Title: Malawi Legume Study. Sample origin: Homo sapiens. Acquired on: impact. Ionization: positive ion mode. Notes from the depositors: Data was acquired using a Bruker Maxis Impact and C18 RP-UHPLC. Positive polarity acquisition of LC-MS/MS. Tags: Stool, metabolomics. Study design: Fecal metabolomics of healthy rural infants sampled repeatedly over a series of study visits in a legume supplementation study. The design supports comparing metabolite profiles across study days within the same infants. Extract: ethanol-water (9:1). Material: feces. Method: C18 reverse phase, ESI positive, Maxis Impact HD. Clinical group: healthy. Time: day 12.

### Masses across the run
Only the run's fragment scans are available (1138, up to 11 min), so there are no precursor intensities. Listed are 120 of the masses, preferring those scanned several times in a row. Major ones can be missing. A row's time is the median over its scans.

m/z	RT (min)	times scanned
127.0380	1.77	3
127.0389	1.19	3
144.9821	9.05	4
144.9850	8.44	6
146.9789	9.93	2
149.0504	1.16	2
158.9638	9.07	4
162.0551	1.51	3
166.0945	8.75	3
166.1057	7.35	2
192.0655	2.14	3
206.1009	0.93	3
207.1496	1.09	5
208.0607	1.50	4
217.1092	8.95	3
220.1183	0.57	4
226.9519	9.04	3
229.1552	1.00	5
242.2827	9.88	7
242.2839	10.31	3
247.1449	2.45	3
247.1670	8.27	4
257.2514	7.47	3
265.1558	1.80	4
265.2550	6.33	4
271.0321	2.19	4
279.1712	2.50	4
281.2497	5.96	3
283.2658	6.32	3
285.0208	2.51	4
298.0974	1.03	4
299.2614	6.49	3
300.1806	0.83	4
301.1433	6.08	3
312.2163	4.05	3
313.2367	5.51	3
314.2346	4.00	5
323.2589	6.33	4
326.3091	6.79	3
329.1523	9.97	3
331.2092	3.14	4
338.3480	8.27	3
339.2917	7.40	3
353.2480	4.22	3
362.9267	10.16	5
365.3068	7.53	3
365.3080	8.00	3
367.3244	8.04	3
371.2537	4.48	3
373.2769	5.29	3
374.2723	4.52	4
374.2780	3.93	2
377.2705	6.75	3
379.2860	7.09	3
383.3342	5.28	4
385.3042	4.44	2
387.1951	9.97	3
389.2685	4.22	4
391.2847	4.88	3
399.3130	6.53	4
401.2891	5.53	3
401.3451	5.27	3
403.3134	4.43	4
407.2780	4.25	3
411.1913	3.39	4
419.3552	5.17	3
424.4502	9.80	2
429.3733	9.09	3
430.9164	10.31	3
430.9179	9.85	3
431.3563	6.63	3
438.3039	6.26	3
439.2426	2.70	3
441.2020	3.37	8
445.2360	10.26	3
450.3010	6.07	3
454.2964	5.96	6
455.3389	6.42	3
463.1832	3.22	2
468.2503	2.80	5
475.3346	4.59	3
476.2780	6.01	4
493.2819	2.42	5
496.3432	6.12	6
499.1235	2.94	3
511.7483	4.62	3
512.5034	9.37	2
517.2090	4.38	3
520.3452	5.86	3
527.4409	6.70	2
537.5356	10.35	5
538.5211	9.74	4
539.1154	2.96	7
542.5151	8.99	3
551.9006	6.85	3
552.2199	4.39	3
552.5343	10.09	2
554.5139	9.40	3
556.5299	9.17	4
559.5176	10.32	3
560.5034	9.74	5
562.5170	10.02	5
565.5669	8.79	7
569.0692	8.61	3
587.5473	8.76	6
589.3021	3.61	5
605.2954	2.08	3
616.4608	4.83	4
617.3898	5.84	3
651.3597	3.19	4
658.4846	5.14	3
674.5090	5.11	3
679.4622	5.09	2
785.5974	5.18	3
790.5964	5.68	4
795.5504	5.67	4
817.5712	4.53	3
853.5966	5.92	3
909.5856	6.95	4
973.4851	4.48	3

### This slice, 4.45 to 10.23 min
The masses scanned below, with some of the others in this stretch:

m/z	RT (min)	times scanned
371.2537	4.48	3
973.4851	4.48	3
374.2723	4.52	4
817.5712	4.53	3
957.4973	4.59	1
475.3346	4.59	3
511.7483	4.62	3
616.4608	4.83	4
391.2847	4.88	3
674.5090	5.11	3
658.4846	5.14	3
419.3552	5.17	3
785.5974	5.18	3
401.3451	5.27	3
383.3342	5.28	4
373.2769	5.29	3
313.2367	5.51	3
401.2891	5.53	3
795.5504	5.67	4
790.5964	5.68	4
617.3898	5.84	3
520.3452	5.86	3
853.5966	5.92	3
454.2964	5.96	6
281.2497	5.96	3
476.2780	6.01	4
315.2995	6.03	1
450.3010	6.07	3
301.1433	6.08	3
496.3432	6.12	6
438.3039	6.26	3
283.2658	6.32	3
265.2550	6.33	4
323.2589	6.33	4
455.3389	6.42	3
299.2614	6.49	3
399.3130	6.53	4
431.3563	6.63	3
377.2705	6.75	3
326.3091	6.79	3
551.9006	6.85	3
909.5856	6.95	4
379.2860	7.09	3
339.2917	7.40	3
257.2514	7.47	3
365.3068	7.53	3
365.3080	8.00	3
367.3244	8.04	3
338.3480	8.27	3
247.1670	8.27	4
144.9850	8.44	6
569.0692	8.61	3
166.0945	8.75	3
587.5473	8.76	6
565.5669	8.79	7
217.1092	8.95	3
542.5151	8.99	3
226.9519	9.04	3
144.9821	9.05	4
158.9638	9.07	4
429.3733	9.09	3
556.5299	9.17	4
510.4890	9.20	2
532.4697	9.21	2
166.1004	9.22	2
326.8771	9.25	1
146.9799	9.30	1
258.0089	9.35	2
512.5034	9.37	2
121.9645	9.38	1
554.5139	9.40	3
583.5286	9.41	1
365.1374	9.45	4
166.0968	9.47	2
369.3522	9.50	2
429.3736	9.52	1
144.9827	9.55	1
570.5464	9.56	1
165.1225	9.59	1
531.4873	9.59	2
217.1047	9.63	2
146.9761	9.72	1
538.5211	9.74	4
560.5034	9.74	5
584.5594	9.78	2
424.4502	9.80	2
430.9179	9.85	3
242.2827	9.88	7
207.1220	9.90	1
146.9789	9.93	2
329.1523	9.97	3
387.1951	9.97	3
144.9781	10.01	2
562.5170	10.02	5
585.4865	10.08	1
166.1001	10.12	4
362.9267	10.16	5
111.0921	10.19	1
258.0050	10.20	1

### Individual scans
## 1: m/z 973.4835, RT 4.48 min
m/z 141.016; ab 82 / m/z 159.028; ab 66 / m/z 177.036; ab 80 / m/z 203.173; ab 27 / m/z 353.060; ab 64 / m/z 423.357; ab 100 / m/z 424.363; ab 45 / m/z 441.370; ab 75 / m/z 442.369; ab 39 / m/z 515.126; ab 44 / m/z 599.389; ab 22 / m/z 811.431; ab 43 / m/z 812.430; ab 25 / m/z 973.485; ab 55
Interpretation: Precursor loses C6H10O5 to 811.431. No formula scored well. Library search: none.

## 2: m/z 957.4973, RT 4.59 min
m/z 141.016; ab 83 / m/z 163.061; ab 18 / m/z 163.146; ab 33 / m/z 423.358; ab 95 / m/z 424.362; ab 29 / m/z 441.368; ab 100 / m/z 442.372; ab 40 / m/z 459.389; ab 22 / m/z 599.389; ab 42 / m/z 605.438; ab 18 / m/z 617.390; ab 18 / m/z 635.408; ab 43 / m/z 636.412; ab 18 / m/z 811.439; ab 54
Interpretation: Precursor loses C6H10O4 to 811.439. No formula scored well. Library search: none.

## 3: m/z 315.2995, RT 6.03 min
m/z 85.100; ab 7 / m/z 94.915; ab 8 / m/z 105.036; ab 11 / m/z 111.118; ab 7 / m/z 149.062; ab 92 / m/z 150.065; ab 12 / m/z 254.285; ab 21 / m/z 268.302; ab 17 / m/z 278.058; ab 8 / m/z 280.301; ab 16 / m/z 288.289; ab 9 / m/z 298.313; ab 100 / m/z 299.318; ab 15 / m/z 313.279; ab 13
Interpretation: Low-mass fragments fit 111.118 C8H15+. No formula scored well. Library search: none.

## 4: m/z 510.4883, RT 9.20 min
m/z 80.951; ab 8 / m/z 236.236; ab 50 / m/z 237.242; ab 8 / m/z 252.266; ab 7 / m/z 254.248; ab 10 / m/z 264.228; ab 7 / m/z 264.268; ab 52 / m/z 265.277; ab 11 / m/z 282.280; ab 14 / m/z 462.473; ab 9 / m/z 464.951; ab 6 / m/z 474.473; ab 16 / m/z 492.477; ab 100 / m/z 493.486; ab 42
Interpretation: Fragments are those of a ceramide. Mass fits Cer 32:1;O2, C32H63NO3, as [M+H]+.
Peaks: 236.236 = C16H30N+ | 254.248 = C16H32NO+ | 264.268 = C18H34N+ | 282.280 = C18H36NO+ | 492.477 = C32H62NO2+

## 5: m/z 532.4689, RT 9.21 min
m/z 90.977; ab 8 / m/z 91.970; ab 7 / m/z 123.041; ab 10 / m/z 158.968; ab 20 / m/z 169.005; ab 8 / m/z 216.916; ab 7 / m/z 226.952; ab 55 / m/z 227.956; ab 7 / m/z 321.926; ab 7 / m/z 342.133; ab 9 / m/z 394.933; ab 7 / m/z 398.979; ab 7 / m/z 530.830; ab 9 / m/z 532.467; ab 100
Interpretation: Elutes with scan 4, and together they fit one molecule, C32H63NO3, as [M+H]+ there and [M+Na]+ here. The ion is then C32H63NNaO3+.

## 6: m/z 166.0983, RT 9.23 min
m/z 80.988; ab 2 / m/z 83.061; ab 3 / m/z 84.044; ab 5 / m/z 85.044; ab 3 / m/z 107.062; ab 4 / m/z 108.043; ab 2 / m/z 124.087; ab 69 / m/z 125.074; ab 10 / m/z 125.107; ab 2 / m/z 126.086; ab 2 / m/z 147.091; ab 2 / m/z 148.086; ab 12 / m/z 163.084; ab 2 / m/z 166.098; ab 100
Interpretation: Likely formula C8H11N3O ([M+H]+, ion C8H12N3O+). (p = 0.81).
Peaks: 83.061 = C4H7N2+ | 84.044 = C4H6NO+ | 124.087 = C6H10N3+ | 148.086 = C8H10N3+ | 166.098 = precursor
Chance of each structure for C8H11N3O [M+H]+: N-(2,4-diaminophenyl)acetamide, CC(=O)Nc1ccc(N)cc1N, p=6% | CC(=O)Nc1ccc(C)c(N)n1 (in silico), p=5% | CC(=O)Nc1nc(N)ccc1C (in silico), p=4% | CC(=O)Nc1cc(C)cc(N)n1 (in silico), p=4% | none of these, p=81%

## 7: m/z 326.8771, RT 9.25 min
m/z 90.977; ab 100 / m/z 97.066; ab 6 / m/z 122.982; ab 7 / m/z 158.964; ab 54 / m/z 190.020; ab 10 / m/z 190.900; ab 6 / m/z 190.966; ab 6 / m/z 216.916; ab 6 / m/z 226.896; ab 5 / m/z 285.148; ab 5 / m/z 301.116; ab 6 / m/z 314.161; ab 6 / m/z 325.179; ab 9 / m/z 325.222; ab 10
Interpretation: Probably not a sample metabolite as such: salt cluster ion, C2H4O4Cl2F3Na3K+. A better scan would help confirm this. (p = 0.92)

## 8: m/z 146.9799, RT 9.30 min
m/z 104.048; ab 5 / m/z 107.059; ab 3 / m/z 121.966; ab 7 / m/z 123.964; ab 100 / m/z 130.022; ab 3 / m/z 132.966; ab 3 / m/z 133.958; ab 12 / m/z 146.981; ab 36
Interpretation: Likely inorganic or metal-containing ion. (p = 0.80)

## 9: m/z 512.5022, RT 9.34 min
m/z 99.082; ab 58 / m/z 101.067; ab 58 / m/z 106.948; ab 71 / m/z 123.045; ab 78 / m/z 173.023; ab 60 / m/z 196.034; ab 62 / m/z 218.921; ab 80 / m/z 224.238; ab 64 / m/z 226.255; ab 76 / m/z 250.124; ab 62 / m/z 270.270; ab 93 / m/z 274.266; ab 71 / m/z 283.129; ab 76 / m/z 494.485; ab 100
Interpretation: Ion formula C32H66NO3+; adduct and structure open. A better scan would help confirm this. Much of the strong signal is not assigned to this ion.

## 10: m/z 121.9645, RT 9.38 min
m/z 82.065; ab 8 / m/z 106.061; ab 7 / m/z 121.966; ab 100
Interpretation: Likely inorganic or metal-containing ion. A better scan would help confirm this. (p = 0.63)

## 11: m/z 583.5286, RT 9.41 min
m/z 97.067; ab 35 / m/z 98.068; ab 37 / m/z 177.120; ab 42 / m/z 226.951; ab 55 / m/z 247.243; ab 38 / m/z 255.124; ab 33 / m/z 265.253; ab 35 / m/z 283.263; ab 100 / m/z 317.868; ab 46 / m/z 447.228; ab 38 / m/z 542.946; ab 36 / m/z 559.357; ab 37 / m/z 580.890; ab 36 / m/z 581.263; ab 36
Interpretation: Best ion formula, uncertain: C36H71O5+. Much of the strong signal is not assigned to this ion.

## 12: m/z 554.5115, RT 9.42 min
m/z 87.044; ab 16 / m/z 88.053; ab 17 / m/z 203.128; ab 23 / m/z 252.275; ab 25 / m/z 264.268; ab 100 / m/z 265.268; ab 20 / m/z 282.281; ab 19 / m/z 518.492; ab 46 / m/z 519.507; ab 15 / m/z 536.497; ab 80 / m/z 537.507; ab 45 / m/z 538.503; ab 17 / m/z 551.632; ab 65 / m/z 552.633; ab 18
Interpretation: Likely formula C34H67NO4 ([M+H]+, ion C34H68NO4+).

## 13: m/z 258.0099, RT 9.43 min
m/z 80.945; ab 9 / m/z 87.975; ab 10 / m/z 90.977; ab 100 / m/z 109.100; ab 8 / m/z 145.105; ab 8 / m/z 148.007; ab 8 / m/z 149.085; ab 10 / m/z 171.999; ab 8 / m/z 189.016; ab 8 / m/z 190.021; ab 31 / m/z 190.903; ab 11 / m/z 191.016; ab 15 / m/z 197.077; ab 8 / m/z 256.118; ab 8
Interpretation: Likely inorganic or metal-containing ion. A better scan would help confirm this. (p = 0.53)

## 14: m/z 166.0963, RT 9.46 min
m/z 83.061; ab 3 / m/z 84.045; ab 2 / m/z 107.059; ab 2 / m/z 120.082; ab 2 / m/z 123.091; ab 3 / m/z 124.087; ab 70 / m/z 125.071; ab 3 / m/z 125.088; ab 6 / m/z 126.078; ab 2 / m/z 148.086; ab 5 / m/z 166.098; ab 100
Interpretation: Likely formula C8H11N3O ([M+H]+, ion C8H12N3O+). (p = 0.88).
Peaks: 83.061 = C4H7N2+ | 124.087 = C6H10N3+ | 125.071 = C6H9N2O+ | 166.098 = precursor
Chance of each structure for C8H11N3O [M+H]+: CC(=O)Nc1ccc(C)c(N)n1 (in silico), p=8% | CC(=O)Nc1cc(C)cc(N)n1 (in silico), p=4% | CC(=O)Nc1nc(N)ccc1C (in silico), p=3% | none of these, p=85%

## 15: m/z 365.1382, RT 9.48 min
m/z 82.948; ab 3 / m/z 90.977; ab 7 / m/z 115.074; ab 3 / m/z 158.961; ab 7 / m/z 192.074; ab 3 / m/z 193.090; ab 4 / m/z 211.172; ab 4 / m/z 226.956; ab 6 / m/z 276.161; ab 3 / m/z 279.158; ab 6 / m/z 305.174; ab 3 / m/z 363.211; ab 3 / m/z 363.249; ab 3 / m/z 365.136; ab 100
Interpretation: Best ion formula, uncertain: C20H22NaO5+. A better scan would help confirm this.

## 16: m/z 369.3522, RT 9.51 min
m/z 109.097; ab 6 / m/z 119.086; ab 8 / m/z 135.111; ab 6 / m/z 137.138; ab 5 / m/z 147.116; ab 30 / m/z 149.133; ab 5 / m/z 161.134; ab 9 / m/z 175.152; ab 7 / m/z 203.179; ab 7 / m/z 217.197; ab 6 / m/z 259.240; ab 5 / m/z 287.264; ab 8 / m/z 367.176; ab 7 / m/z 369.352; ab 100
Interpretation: [M+H-H2O]+ of C27H46O; a weak lead is Cholesterol, CC(C)CCCC(C)C1CCC2C3CC=C4CC(O)CCC4(C)C3CCC12C or something close to it.

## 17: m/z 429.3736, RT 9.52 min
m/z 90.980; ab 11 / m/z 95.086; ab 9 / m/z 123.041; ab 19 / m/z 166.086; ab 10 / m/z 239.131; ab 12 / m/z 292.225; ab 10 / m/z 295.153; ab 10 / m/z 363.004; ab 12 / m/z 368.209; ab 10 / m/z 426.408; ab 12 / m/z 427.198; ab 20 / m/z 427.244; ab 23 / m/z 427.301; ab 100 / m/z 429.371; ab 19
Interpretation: Ion formula C29H49O2+; adduct and structure open. A better scan would help confirm this. Much of the strong signal is not assigned to this ion.

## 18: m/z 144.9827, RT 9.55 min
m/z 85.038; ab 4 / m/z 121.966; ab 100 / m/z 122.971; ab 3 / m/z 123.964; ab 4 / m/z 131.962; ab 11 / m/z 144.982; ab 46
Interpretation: Likely inorganic or metal-containing ion. (p = 0.80)

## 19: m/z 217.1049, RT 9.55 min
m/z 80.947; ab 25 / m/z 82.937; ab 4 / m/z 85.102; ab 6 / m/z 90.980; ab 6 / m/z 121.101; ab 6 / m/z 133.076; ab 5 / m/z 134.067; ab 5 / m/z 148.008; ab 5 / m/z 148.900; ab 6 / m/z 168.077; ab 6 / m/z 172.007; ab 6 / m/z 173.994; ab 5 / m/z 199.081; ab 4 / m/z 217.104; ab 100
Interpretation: Likely inorganic or metal-containing ion. A better scan would help confirm this. (p = 0.78)

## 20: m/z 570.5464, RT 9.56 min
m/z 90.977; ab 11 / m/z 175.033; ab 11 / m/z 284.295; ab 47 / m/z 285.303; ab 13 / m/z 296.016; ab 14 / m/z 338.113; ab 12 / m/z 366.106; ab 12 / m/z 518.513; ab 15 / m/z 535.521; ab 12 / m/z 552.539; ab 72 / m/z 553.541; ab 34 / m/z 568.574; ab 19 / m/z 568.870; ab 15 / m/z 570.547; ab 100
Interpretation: Best ion formula, uncertain: C35H72NO4+.

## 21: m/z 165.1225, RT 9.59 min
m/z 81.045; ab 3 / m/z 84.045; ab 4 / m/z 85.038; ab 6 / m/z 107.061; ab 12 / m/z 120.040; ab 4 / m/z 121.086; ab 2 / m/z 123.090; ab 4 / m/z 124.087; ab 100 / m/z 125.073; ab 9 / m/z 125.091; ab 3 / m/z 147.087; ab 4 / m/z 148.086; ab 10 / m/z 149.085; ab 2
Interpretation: Likely formula C9H13N3 ([M+H]+, ion C9H14N3+). The selected precursor is its M+1 isotope peak. (p = 0.74)

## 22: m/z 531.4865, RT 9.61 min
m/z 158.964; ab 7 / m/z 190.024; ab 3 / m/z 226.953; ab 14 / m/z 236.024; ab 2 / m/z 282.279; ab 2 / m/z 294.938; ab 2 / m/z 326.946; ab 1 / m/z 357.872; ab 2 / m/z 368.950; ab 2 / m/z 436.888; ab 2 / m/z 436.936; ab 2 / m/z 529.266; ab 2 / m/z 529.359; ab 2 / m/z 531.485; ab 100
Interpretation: Ion formula C32H64N2NaO2+; adduct and structure open. This ion alone may not settle the call.

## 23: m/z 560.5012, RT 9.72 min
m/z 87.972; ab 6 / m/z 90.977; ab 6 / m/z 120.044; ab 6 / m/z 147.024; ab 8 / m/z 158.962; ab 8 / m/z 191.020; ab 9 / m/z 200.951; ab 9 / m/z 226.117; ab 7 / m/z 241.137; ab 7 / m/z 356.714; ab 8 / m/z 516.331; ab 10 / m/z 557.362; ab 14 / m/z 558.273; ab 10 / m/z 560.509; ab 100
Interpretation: Best ion formula, uncertain: C36H66NO3+. A better scan would help confirm this.

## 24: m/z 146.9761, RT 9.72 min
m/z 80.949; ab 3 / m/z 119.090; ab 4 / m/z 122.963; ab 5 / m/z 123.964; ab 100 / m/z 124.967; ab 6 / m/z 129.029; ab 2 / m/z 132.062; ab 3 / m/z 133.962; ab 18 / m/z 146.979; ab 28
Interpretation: Likely inorganic or metal-containing ion. (p = 0.80)

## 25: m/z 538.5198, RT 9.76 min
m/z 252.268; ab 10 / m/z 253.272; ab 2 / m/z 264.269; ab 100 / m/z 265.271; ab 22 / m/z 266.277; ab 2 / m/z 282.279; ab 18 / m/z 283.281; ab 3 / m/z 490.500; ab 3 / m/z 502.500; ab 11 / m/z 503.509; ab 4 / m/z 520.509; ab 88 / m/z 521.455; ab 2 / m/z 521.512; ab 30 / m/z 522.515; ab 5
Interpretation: Lipid: Cer 18:1;O2/16:0 (C34H67NO3, [M+H]+).
Peaks: 252.268 = C17H34N+ | 264.269 = C18H34N+ | 282.279 = C18H36NO+ | 502.500 = C34H64NO+ | 520.509 = C34H66NO2+

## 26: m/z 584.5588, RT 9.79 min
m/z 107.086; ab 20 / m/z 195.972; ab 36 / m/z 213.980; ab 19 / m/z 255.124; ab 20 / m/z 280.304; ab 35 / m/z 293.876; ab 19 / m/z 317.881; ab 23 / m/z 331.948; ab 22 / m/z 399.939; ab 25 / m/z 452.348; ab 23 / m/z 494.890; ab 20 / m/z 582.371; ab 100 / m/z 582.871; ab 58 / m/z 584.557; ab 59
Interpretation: Best ion formula, uncertain: C36H74NO4+. A better scan would help confirm this. Much of the strong signal is not assigned to this ion.

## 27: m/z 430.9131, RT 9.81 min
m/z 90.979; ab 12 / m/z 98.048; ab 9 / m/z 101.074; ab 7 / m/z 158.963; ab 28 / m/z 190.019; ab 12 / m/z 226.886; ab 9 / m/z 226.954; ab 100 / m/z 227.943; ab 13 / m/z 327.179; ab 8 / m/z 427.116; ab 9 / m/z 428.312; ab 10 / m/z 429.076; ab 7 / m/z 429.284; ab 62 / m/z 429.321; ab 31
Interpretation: No formula scored well. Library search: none.

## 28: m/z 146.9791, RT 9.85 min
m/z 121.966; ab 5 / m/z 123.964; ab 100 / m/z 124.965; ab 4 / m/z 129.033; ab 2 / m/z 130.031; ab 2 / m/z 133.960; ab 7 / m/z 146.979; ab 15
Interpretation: Likely inorganic or metal-containing ion. (p = 0.80)

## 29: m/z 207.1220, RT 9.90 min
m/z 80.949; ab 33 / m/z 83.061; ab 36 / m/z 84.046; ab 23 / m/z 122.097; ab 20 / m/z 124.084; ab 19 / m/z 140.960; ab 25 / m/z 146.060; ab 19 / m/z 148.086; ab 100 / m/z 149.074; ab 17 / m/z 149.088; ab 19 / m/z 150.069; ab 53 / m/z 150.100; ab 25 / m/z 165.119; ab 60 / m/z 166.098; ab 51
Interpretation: Low-mass fragments fit 83.061 C4H7N2+. No formula scored well. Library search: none.

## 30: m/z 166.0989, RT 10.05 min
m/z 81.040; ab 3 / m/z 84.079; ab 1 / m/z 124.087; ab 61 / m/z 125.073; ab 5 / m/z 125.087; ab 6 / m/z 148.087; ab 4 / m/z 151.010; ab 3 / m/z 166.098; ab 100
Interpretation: Likely formula C8H11N3O ([M+H]+, ion C8H12N3O+). A better scan would help confirm this. (p = 0.72).
Peaks: 124.087 = C6H10N3+ | 148.087 = C8H10N3+ | 166.098 = precursor

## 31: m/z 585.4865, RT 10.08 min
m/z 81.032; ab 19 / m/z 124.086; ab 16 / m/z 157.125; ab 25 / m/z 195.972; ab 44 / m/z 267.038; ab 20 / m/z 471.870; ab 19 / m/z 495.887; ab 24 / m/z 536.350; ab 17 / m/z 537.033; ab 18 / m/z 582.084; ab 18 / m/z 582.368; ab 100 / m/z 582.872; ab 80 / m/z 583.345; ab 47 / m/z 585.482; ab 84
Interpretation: Best ion formula, uncertain: C36H66NaO4+. A better scan would help confirm this. Much of the strong signal is not assigned to this ion.

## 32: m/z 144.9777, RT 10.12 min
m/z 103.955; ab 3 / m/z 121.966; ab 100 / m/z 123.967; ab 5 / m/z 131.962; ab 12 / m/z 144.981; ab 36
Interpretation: Likely inorganic or metal-containing ion. (p = 0.80)

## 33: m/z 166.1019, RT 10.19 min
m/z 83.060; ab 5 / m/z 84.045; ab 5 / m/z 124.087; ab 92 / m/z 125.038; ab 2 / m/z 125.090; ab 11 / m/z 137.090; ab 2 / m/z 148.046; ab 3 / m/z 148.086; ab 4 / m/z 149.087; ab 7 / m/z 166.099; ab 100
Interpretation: No formula scored well. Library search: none.

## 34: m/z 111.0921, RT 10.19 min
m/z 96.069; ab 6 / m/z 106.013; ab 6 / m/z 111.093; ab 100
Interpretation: Best ion formula, uncertain: C6H11N2+. A better scan would help confirm this. (p = 0.79)

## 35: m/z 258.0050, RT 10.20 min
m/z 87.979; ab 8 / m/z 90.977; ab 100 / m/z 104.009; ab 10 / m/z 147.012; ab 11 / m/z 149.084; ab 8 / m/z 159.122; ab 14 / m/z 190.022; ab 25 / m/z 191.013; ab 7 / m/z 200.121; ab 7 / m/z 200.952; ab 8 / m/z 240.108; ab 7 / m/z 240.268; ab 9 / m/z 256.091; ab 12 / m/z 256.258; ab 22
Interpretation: Likely inorganic or metal-containing ion. A better scan would help confirm this. (p = 0.56)

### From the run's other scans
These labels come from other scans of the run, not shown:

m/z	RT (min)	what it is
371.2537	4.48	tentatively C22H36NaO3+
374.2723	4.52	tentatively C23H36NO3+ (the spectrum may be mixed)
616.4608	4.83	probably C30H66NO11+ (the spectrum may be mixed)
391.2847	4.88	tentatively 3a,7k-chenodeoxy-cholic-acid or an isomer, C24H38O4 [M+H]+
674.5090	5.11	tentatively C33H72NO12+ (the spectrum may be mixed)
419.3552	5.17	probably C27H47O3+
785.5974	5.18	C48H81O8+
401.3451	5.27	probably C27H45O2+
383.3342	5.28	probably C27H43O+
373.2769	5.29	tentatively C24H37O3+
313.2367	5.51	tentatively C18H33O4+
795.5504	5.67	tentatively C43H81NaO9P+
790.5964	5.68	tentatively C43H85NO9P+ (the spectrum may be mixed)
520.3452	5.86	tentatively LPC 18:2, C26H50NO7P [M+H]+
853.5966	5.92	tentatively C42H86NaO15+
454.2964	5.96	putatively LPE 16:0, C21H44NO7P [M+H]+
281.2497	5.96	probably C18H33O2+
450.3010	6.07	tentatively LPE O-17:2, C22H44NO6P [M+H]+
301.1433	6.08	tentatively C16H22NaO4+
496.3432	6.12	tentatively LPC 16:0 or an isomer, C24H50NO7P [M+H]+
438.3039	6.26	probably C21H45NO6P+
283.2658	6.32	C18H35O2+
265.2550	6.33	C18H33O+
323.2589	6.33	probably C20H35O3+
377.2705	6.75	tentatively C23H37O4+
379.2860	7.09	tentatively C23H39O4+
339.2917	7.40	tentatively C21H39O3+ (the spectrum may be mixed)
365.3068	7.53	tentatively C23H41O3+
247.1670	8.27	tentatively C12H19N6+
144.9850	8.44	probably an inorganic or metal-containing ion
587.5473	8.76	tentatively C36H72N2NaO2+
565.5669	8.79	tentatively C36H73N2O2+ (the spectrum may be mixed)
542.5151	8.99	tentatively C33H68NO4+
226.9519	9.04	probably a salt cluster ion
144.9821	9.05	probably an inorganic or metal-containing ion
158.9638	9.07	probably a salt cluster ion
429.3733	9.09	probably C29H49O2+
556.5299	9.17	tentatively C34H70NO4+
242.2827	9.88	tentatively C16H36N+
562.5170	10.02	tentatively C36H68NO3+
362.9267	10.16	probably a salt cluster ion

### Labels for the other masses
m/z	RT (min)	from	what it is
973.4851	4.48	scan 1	unknown
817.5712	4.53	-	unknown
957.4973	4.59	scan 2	unknown
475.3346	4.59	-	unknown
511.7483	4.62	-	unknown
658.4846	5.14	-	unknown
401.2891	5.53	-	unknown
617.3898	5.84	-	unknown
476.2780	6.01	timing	probably [M+Na]+ of the molecule that gives 454.2964 (putatively LPE 16:0)
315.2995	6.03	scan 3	unknown
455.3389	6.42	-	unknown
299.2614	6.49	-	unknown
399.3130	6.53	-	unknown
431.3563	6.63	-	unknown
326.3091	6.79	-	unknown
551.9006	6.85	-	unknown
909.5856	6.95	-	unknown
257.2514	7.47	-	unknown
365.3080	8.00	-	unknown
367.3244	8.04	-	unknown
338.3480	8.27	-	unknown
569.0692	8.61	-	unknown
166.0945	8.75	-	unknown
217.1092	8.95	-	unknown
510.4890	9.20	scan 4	Cer 32:1;O2, C32H63NO3 [M+H]+
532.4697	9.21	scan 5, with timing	probably [M+Na]+ of the molecule that gives 510.4890 (Cer 32:1;O2)
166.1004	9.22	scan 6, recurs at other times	probably C8H11N3O [M+H]+ (perhaps background, or a peak's tail)
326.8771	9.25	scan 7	probably a salt cluster ion
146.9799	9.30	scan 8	probably an inorganic or metal-containing ion
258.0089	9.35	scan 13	probably an inorganic or metal-containing ion
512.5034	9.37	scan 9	probably C32H66NO3+ (the spectrum may be mixed)
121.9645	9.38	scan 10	probably an inorganic or metal-containing ion
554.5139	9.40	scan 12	probably C34H67NO4 [M+H]+
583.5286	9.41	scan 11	tentatively C36H71O5+ (the spectrum may be mixed)
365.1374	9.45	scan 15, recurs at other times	tentatively C20H22NaO5+ (perhaps background, or a peak's tail)
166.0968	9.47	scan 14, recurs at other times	probably C8H11N3O [M+H]+ (perhaps background, or a peak's tail)
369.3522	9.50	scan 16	tentatively Cholesterol or an isomer, C27H46O [M+H-H2O]+
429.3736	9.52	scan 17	probably C29H49O2+ (the spectrum may be mixed)
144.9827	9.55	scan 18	probably an inorganic or metal-containing ion
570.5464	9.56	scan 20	tentatively C35H72NO4+
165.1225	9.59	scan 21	perhaps an isotope peak of C9H14N3+
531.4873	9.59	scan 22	probably C32H64N2NaO2+
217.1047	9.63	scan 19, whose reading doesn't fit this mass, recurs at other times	unknown (perhaps background, or a peak's tail)
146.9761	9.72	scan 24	probably an inorganic or metal-containing ion
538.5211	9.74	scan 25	Cer 18:1;O2/16:0, C34H67NO3 [M+H]+
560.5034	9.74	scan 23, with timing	tentatively C36H66NO3+, though it may just be [M+Na]+ of the molecule that gives 538.5211 (Cer 18:1;O2/16:0)
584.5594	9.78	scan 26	tentatively C36H74NO4+ (the spectrum may be mixed)
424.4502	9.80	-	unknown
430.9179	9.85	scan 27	unknown
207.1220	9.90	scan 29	unknown
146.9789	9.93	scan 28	probably an inorganic or metal-containing ion
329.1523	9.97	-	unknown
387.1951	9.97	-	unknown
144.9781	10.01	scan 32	probably an inorganic or metal-containing ion
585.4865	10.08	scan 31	tentatively C36H66NaO4+ (the spectrum may be mixed)
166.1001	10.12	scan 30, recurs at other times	probably C8H11N3O [M+H]+ (perhaps background, or a peak's tail)
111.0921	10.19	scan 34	tentatively C6H11N2+
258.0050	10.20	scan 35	probably an inorganic or metal-containing ion

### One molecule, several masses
- At 5.96 min, 2 masses probably come from one molecule, putatively LPE 16:0 (C21H44NO7P): 454.2964 [M+H]+ and 476.2780 [M+Na]+.
- At 9.20 min, 2 masses probably come from one molecule, Cer 32:1;O2 (C32H63NO3): 510.4890 [M+H]+ and 532.4697 [M+Na]+.